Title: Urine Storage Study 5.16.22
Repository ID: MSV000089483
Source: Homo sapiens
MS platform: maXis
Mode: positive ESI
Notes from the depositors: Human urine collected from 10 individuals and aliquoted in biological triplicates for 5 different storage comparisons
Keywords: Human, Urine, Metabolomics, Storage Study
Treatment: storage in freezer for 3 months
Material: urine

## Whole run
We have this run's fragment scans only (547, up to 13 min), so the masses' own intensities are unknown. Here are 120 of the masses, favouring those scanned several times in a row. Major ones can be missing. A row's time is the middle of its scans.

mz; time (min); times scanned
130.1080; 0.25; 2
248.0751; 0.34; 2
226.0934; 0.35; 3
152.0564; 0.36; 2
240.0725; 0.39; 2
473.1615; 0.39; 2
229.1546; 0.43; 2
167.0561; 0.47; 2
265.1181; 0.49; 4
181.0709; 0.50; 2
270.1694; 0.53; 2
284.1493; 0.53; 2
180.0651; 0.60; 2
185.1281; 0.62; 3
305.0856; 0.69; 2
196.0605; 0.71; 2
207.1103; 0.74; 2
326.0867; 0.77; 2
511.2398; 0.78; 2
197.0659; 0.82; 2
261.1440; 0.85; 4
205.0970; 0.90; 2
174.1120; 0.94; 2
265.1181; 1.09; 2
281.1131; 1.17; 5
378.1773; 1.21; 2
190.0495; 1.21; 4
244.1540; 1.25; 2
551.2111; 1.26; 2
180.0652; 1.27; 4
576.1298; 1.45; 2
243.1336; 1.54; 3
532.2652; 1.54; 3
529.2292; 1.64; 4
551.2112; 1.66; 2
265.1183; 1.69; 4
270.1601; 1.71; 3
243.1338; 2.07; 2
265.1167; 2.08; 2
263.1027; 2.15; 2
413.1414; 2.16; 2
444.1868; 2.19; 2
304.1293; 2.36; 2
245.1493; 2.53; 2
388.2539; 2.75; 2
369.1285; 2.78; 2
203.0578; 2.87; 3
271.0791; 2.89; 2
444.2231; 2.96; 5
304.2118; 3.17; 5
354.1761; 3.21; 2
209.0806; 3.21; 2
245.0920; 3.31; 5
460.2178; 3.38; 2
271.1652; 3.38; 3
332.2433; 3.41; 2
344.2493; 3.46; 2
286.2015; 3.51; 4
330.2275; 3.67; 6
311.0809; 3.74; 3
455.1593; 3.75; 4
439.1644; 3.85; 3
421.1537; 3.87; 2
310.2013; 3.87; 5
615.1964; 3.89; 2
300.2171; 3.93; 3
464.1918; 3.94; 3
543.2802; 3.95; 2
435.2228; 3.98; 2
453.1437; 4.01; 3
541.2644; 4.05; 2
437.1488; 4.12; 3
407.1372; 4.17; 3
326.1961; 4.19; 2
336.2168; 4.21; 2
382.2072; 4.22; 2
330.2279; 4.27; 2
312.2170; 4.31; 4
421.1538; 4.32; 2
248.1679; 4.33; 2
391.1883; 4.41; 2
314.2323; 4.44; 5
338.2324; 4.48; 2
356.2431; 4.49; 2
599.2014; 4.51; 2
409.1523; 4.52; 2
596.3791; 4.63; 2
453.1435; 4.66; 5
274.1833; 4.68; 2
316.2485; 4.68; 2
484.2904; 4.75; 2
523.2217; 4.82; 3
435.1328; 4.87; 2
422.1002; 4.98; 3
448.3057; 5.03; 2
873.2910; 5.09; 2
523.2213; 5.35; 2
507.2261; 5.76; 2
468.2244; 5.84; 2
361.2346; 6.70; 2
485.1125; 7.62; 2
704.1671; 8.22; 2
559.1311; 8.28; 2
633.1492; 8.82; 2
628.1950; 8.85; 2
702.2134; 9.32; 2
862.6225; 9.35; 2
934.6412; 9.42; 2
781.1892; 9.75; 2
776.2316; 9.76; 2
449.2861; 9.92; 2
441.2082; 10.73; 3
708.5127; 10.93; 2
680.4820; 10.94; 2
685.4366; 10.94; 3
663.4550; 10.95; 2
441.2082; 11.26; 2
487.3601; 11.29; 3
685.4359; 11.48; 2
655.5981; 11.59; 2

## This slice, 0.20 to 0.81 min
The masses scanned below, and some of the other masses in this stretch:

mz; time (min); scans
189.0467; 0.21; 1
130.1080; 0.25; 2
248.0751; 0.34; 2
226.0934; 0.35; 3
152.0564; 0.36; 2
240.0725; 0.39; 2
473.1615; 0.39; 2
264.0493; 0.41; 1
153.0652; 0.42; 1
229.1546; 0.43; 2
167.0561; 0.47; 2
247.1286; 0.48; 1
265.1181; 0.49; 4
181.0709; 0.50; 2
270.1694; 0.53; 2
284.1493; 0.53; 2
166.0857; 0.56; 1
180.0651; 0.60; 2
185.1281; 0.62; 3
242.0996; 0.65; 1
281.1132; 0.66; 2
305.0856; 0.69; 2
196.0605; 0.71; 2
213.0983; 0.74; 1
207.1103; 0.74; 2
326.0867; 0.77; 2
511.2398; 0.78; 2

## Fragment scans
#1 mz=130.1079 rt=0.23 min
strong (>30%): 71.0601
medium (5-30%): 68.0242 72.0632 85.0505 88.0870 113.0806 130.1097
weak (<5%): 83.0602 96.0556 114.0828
Ion C4H12N5+, likely [M+H]+ of C4H11N5; structure open.
Assigned peaks: 71.0601 = C3H7N2+; 88.0870 = C3H10N3+; 130.1097 = precursor

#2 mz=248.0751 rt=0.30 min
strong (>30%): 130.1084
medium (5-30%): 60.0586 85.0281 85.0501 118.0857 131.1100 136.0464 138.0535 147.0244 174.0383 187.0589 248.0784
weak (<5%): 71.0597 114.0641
Ion formula C8H11N5NaO3+; adduct and structure open. A better scan would help confirm this. Some main peaks are unassigned, so the spectrum may be mixed.

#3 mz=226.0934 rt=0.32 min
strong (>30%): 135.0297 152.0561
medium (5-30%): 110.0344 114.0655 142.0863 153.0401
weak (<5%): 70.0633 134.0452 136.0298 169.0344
C8H11N5O3, seen as [M+H]+; assigned to Acyclovir, Nc1nc(O)c2ncn(COCCO)c2n1.
Assigned peaks: 110.0344 = C4H4N3O+; 114.0655 = C4H8N3O+; 135.0297 = C5H3N4O+; 152.0561 = C5H6N5O+ (*n1cnc2c(O)nc(N)nc21); 153.0401 = C5H5N4O2+
Structure candidates for C8H11N5O3 [M+H]+, most likely first: Acyclovir, Nc1nc(O)c2ncn(COCCO)c2n1: 92%; not listed: 8%

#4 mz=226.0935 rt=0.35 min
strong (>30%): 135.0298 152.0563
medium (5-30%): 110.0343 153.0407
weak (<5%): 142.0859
[M+H]+ of Acyclovir (C8H11N5O3); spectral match. Nc1nc2c(ncn2COCCO)c(=O)[nH]1.
Assigned peaks: 110.0343 = C4H4N3O+; 135.0298 = C5H3N4O+; 152.0563 = C5H6N5O+ protonated guanine; 153.0407 = C5H5N4O2+

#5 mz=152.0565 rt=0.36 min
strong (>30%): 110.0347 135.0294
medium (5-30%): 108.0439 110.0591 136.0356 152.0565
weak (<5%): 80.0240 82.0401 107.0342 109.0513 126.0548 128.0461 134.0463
Level 2: guanine | C5H5N5O | [M+H]+ | Nc1nc(=O)c2[nH]cnc2[nH]1 Alternative with the same formula: Isoguanine (Nc1nc(=O)[nH]c2nc[nH]c12).
Assigned peaks: 109.0513 = C4H5N4+; 110.0347 = C4H4N3O+; 134.0463 = C5H4N5+; 135.0294 = C5H3N4O+; 152.0565 = precursor

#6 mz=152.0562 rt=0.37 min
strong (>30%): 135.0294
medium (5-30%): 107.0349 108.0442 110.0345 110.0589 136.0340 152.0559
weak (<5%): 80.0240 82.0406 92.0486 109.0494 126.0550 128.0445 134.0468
[M+H]+ of guanine (C5H5N5O); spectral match. Nc1nc(=O)c2[nH]cnc2[nH]1 Could also be Isoguanine (Nc1nc(=O)[nH]c2nc[nH]c12).
Assigned peaks: 110.0345 = C4H4N3O+; 135.0294 = C5H3N4O+; 152.0559 = precursor

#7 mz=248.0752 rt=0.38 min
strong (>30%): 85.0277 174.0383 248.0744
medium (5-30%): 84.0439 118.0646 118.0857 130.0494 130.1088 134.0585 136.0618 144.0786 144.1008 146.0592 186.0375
Appears at about the same time as scan 3, and the two masses fit one molecule, C8H11N5O3, as [M+H]+ there and [M+Na]+ here. Likely Acyclovir, Nc1nc(O)c2ncn(COCCO)c2n1 (C8H11N5O3, [M+Na]+).
Assigned peaks: 84.0439 = C4H6NO+; 85.0277 = C4H5O2+; 130.0494 = C5H8NO3+; 136.0618 = C5H6N5+; 174.0383 = C5H5N5NaO+; 186.0375 = C6H5N5NaO+; 248.0744 = precursor
Structure candidates for C8H11N5O3 [M+Na]+, most likely first: Acyclovir, Nc1nc(O)c2ncn(COCCO)c2n1: 71%; 2-[(2-amino-7H-purin-6-yl)oxymethoxy]ethanol, Nc1nc(OCOCCO)c2[nH]cnc2n1: 4%; 2-amino-9-[ethoxy(hydroxy)methyl]-1H-purin-6-one, CCOC(O)n1cnc2c(=O)[nH]c(N)nc21: 4%; 2-amino-7-(2-hydroxyethoxymethyl)-1H-purin-6-one, Nc1nc2ncn(COCCO)c2c(=O)[nH]1: 3%; not listed: 18%

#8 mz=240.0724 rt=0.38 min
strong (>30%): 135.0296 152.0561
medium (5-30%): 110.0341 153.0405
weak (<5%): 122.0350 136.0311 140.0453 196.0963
Formula C8H9N5O4, ion [M+H]+. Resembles 9-Carboxymethoxymethylguanine (Nc1nc(=O)c2ncn(COCC(=O)O)c2[nH]1) but not peak for peak; possibly an isomer.
Assigned peaks: 110.0341 = C4H4N3O+; 122.0350 = C5H4N3O+; 135.0296 = C5H3N4O+; 152.0561 = C5H6N5O+

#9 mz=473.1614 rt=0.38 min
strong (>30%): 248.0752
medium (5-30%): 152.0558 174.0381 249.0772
Appears at about the same time as scan 3, and together they fit one molecule, C8H11N5O3, as [M+H]+ there and [2M+Na]+ here. That would make the ion C16H22N10NaO6+.
Assigned peaks: 174.0381 = C5H5N5NaO+; 248.0752 = C8H11N5NaO3+

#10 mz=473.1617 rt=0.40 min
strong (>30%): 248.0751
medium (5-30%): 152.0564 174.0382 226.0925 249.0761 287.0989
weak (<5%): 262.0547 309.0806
Comes out with scan 3, and the two masses fit one molecule, C8H11N5O3, as [M+H]+ there and [2M+Na]+ here. So this ion is probably C16H22N10NaO6+.
Assigned peaks: 152.0564 = C5H6N5O+; 226.0925 = C8H12N5O3+; 248.0751 = C8H11N5NaO3+

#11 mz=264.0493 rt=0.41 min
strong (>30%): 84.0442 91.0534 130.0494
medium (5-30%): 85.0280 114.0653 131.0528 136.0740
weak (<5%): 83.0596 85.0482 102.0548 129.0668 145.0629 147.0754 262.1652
Comes out with scan 3, and together they fit one molecule, C8H11N5O3, as [M+H]+ there and [M+K]+ here. Likely Acyclovir, Nc1nc(O)c2ncn(COCCO)c2n1 (C8H11N5O3, [M+K]+). Another ion of the same compound would help confirm this.
Assigned peaks: 83.0596 = C4H7N2+; 84.0442 = C4H6NO+; 85.0280 = C4H5O2+; 114.0653 = C4H8N3O+; 136.0740 = C6H8N4+•

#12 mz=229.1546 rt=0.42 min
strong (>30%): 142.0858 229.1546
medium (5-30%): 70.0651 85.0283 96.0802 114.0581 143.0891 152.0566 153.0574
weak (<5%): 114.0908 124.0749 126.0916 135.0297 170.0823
Tentatively Tmap, CC(C(=O)N1CCCC1C(=O)[O-])[N+](C)(C)C (C11H21N2O3, [M]+).
Assigned peaks: 70.0651 = C4H8N+; 85.0283 = C4H5O2+; 96.0802 = C6H10N+; 114.0908 = C6H12NO+; 124.0749 = C7H10NO+; 142.0858 = C7H12NO2+; 229.1546 = precursor
Structure candidates, most likely first: Tmap, CC(C(=O)N1CCCC1C(=O)[O-])[N+](C)(C)C as [M]+: 67%; C[N+](C)(C)CCC(=O)N1CCCC1C(=O)O as [M]+ (in silico): 3%; not listed: 30%

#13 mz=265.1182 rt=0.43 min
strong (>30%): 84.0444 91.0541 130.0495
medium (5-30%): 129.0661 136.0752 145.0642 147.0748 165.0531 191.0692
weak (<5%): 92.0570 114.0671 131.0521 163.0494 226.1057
Tentative: Phenylacetylglutamine (C13H16N2O4, [M+H]+), NC(=O)CCC(NC(=O)Cc1ccccc1)C(=O)O, or a close isomer.
Assigned peaks: 84.0444 = C4H6NO+; 91.0541 = C7H7+; 129.0661 = C5H9N2O2+; 130.0495 = C5H8NO3+; 136.0752 = C8H10NO+

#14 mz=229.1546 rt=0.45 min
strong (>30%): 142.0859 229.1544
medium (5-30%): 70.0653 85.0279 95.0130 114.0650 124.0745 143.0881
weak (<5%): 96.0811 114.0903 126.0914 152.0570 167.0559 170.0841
Tentatively Tmap, CC(C(=O)N1CCCC1C(=O)[O-])[N+](C)(C)C (C11H21N2O3, [M]+).
Assigned peaks: 70.0653 = C4H8N+; 85.0279 = C4H5O2+; 95.0130 = C5H3O2+; 96.0811 = C6H10N+; 124.0745 = C7H10NO+; 126.0914 = C7H12NO+; 142.0859 = C7H12NO2+; 229.1544 = precursor
Structure candidates for C11H20N2O3 [M]+, most likely first: Tmap, CC(C(=O)N1CCCC1C(=O)[O-])[N+](C)(C)C: 57%; not listed: 43%

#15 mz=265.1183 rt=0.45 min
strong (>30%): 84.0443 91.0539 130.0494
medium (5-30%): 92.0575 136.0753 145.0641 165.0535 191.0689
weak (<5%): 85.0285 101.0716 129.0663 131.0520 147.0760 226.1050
[M+H]+ of Phenylacetylglutamine (C13H16N2O4); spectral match. C(CCC(N)=O)(NC(=O)Cc1ccccc1)C(=O)O Regioisomers cannot be ruled out by MS2.
Assigned peaks: 84.0443 = C4H6NO+; 91.0539 = C7H7+ benzyl/tropylium; 101.0716 = C4H9N2O+; 129.0663 = C5H9N2O2+; 130.0494 = C5H8NO3+ (*C(CCC(N)=O)C(=O)O); 136.0753 = C8H10NO+ (*NC(=O)Cc1ccccc1); 147.0760 = C5H11N2O3+ (*NC(CCC(N)=O)C(=O)O)

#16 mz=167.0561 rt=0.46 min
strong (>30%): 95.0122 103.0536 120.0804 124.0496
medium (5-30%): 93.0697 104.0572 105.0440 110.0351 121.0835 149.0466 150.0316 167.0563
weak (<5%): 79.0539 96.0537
Ion C6H7N4O2+, likely [M+H]+ of C6H6N4O2; structure open. Some main peaks are unassigned, so the spectrum may be mixed.

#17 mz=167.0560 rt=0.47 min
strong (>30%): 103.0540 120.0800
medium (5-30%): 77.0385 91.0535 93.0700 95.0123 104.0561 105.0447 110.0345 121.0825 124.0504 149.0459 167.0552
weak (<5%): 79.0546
Ion formula C6H7N4O2+; adduct and structure open. Some main peaks are unassigned, so the spectrum may be mixed.

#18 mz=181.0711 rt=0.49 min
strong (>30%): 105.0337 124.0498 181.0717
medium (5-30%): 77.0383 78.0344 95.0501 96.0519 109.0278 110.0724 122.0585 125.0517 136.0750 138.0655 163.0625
Ion C7H9N4O2+, likely [M+H]+ of C7H8N4O2; structure open.
Assigned peaks: 78.0344 = C5H4N+; 124.0498 = C5H6N3O+; 138.0655 = C6H8N3O+; 181.0717 = precursor
Structure candidates for C7H8N4O2 [M+H]+, most likely first: Theobromine, Cn1cnc2c1c(=O)[nH]c(=O)n2C: 16%; 3,7-dimethyl-9H-purine-6,8-dione, Cn1cnc(=O)c2c1[nH]c(=O)n2C: 7%; 1,7-dimethyl-9H-purine-6,8-dione, Cn1cnc2[nH]c(=O)n(C)c2c1=O: 5%; 1,9-dimethyl-7H-purine-6,8-dione, Cn1cnc2c([nH]c(=O)n2C)c1=O: 4%; not listed: 68%

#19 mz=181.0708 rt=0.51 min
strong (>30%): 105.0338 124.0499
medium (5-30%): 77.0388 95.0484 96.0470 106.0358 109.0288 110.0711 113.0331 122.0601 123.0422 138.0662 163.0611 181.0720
Ion C7H9N4O2+, likely [M+H]+ of C7H8N4O2; structure open.
Assigned peaks: 110.0711 = C5H8N3+; 124.0499 = C5H6N3O+; 138.0662 = C6H8N3O+; 163.0611 = C7H7N4O+; 181.0720 = precursor
Structure candidates for C7H8N4O2 [M+H]+, most likely first: Theobromine, Cn1cnc2c1c(=O)[nH]c(=O)n2C: 16%; 3,7-dimethyl-9H-purine-6,8-dione, Cn1cnc(=O)c2c1[nH]c(=O)n2C: 7%; 1,7-dimethyl-9H-purine-6,8-dione, Cn1cnc2[nH]c(=O)n(C)c2c1=O: 5%; 1,9-dimethyl-7H-purine-6,8-dione, Cn1cnc2c([nH]c(=O)n2C)c1=O: 4%; not listed: 68%

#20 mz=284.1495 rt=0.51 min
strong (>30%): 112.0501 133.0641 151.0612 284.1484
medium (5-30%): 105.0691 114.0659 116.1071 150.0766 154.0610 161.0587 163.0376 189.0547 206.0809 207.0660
Ion formula probably C14H22NO5+. The call may need more than this one scan.

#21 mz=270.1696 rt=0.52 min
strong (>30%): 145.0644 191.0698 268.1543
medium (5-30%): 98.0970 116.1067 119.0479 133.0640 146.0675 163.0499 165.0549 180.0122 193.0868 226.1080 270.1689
Ion formula probably C14H24NO4+.

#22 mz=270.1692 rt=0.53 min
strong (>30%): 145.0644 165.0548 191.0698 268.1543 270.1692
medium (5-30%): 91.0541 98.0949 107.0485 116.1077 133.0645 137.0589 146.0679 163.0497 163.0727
Ion formula probably C14H24NO4+.

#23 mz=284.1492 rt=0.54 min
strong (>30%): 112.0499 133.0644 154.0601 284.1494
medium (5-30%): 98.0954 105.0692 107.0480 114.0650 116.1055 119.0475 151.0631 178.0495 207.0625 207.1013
Ion formula probably C14H22NO5+. Another ion of the same compound would help confirm this.

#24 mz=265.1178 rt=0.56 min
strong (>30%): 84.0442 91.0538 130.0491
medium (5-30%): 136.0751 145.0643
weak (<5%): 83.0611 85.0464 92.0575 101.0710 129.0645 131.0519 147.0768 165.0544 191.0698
Phenylacetylglutamine, C13H16N2O4, [M+H]+, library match (level 2). SMILES NC(=O)CCC(NC(=O)Cc1ccccc1)C(=O)O.
Assigned peaks: 83.0611 = C4H7N2+; 84.0442 = C4H6NO+; 91.0538 = C7H7+ benzyl/tropylium; 101.0710 = C4H9N2O+; 129.0645 = C5H9N2O2+; 130.0491 = C5H8NO3+ (*C(CCC(N)=O)C(=O)O); 136.0751 = C8H10NO+ (*NC(=O)Cc1ccccc1); 147.0768 = C5H11N2O3+ (*NC(CCC(N)=O)C(=O)O)

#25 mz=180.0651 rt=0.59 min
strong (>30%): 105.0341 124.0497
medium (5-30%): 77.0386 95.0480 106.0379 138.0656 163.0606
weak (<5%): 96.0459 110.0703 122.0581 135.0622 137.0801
Ion formula probably C9H10NO3+. The call may need more than this one scan.
Assigned peaks: 77.0386 = C6H5+; 95.0480 = C6H7O+; 105.0341 = C7H5O+

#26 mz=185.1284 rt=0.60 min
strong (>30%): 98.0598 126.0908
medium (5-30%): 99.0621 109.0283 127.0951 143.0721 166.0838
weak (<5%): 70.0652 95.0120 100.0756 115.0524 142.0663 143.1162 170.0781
Likely N-[3-(2-oxopyrrolidin-1-yl)propyl]acetamide, CC(=O)NCCCN1CCCC1=O (C9H16N2O2, [M+H]+).
Assigned peaks: 98.0598 = C5H8NO+; 126.0908 = C7H12NO+ (*CCCN1CCCC1=O)
Structure candidates for C9H16N2O2 [M+H]+, most likely first: N-[3-(2-oxopyrrolidin-1-yl)propyl]acetamide, CC(=O)NCCCN1CCCC1=O: 78%; not listed: 22%

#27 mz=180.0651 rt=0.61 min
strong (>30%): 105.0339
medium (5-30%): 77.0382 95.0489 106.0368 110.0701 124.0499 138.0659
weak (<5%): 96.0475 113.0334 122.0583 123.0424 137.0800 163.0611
Ion formula probably C9H10NO3+. The call may need more than this one scan.
Assigned peaks: 77.0382 = C6H5+; 95.0489 = C6H7O+; 105.0339 = C7H5O+

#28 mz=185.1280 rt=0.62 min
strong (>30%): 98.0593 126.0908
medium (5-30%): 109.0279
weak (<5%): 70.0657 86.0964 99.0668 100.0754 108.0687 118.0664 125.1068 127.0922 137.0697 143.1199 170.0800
Likely N-[3-(2-oxopyrrolidin-1-yl)propyl]acetamide, CC(=O)NCCCN1CCCC1=O (C9H16N2O2, [M+H]+).
Assigned peaks: 98.0593 = C5H8NO+; 126.0908 = C7H12NO+ (*CCCN1CCCC1=O)
Structure candidates for C9H16N2O2 [M+H]+, most likely first: N-[3-(2-oxopyrrolidin-1-yl)propyl]acetamide, CC(=O)NCCCN1CCCC1=O: 78%; not listed: 22%

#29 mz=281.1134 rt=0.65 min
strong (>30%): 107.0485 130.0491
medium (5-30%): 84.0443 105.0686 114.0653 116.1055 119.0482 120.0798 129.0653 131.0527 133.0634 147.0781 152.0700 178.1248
Ion C13H17N2O5+, likely [M+H]+ of C13H16N2O5; structure open. Class: Carboxylic acids and derivatives.
Assigned peaks: 84.0443 = C4H6NO+; 105.0686 = C8H9+; 107.0485 = C7H7O+; 119.0482 = C8H7O+; 120.0798 = C8H10N+; 129.0653 = C5H9N2O2+; 130.0491 = C5H8NO3+; 133.0634 = C9H9O+; 152.0700 = C8H10NO2+
Structure candidates for C13H16N2O5 [M+H]+, most likely first: NC(=O)CCC(NC(=O)Cc1ccc(O)cc1)C(=O)O (in silico): 21%; 3-hydroxyphenylacetoylglutamine, NC(=O)CCC(NC(=O)Cc1cccc(O)c1)C(=O)O: 8%; not listed: 71%

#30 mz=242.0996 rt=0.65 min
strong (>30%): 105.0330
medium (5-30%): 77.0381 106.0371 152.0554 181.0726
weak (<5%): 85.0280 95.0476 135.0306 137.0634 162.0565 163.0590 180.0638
Likely pantothenic acid, CC(C)(CO)C(O)C(=O)NCCC(=O)O (C9H17NO5, [M+Na]+). Another ion of the same compound would help confirm this.
Assigned peaks: 77.0381 = C6H5+; 85.0280 = C4H5O2+; 105.0330 = C7H5O+; 152.0554 = C4H10NO5+

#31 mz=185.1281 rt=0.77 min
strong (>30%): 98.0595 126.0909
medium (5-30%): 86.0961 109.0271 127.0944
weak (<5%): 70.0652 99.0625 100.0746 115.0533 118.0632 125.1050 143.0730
Likely N-[3-(2-oxopyrrolidin-1-yl)propyl]acetamide, CC(=O)NCCCN1CCCC1=O (C9H16N2O2, [M+H]+).
Assigned peaks: 86.0961 = C5H12N+; 98.0595 = C5H8NO+; 126.0909 = C7H12NO+ (*CCCN1CCCC1=O)
Structure candidates for C9H16N2O2 [M+H]+, most likely first: N-[3-(2-oxopyrrolidin-1-yl)propyl]acetamide, CC(=O)NCCCN1CCCC1=O: 76%; not listed: 24%

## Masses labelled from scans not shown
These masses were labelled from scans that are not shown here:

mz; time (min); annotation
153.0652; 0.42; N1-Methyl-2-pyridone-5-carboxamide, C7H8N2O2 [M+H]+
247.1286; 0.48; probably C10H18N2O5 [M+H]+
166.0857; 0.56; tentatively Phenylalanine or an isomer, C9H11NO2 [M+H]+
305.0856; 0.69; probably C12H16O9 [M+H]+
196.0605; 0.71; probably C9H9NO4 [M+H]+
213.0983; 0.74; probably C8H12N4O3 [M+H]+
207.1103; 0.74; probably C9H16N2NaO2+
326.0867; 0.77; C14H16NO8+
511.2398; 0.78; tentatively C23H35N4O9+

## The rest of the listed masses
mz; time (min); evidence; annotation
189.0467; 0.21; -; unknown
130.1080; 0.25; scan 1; probably C4H11N5 [M+H]+
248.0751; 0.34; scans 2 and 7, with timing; probably [M+Na]+ of the molecule that gives 226.0934 (Acyclovir)
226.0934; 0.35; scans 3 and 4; Acyclovir, C8H11N5O3 [M+H]+
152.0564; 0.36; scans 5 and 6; putatively guanine or an isomer, C5H5N5O [M+H]+
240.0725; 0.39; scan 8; tentatively 9-Carboxymethoxymethylguanine or an isomer, C8H9N5O4 [M+H]+
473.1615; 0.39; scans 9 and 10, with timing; probably [2M+Na]+ of the molecule that gives 226.0934 (Acyclovir)
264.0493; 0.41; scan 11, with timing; probably [M+K]+ of the molecule that gives 226.0934 (Acyclovir)
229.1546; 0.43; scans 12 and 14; tentatively Tmap, C11H21N2O3 [M]+
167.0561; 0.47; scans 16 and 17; probably C6H6N4O2 [M+H]+ (the spectrum may be mixed)
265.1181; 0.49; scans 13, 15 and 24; putatively Phenylacetylglutamine, C13H16N2O4 [M+H]+
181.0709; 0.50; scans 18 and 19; probably C7H8N4O2 [M+H]+
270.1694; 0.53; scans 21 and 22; tentatively C14H24NO4+
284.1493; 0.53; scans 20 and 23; tentatively C14H22NO5+
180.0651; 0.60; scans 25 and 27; tentatively C9H10NO3+
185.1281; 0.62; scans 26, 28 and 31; likely N-[3-(2-oxopyrrolidin-1-yl)propyl]acetamide, C9H16N2O2 [M+H]+
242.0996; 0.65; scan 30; likely pantothenic acid, C9H17NO5 [M+Na]+
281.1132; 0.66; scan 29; probably C13H16N2O5 [M+H]+

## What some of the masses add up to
- At 0.35 min, 4 masses probably come from one molecule, Acyclovir (C8H11N5O3): 226.0934 [M+H]+, 248.0751 [M+Na]+, 264.0493 [M+K]+ and 473.1615 [2M+Na]+.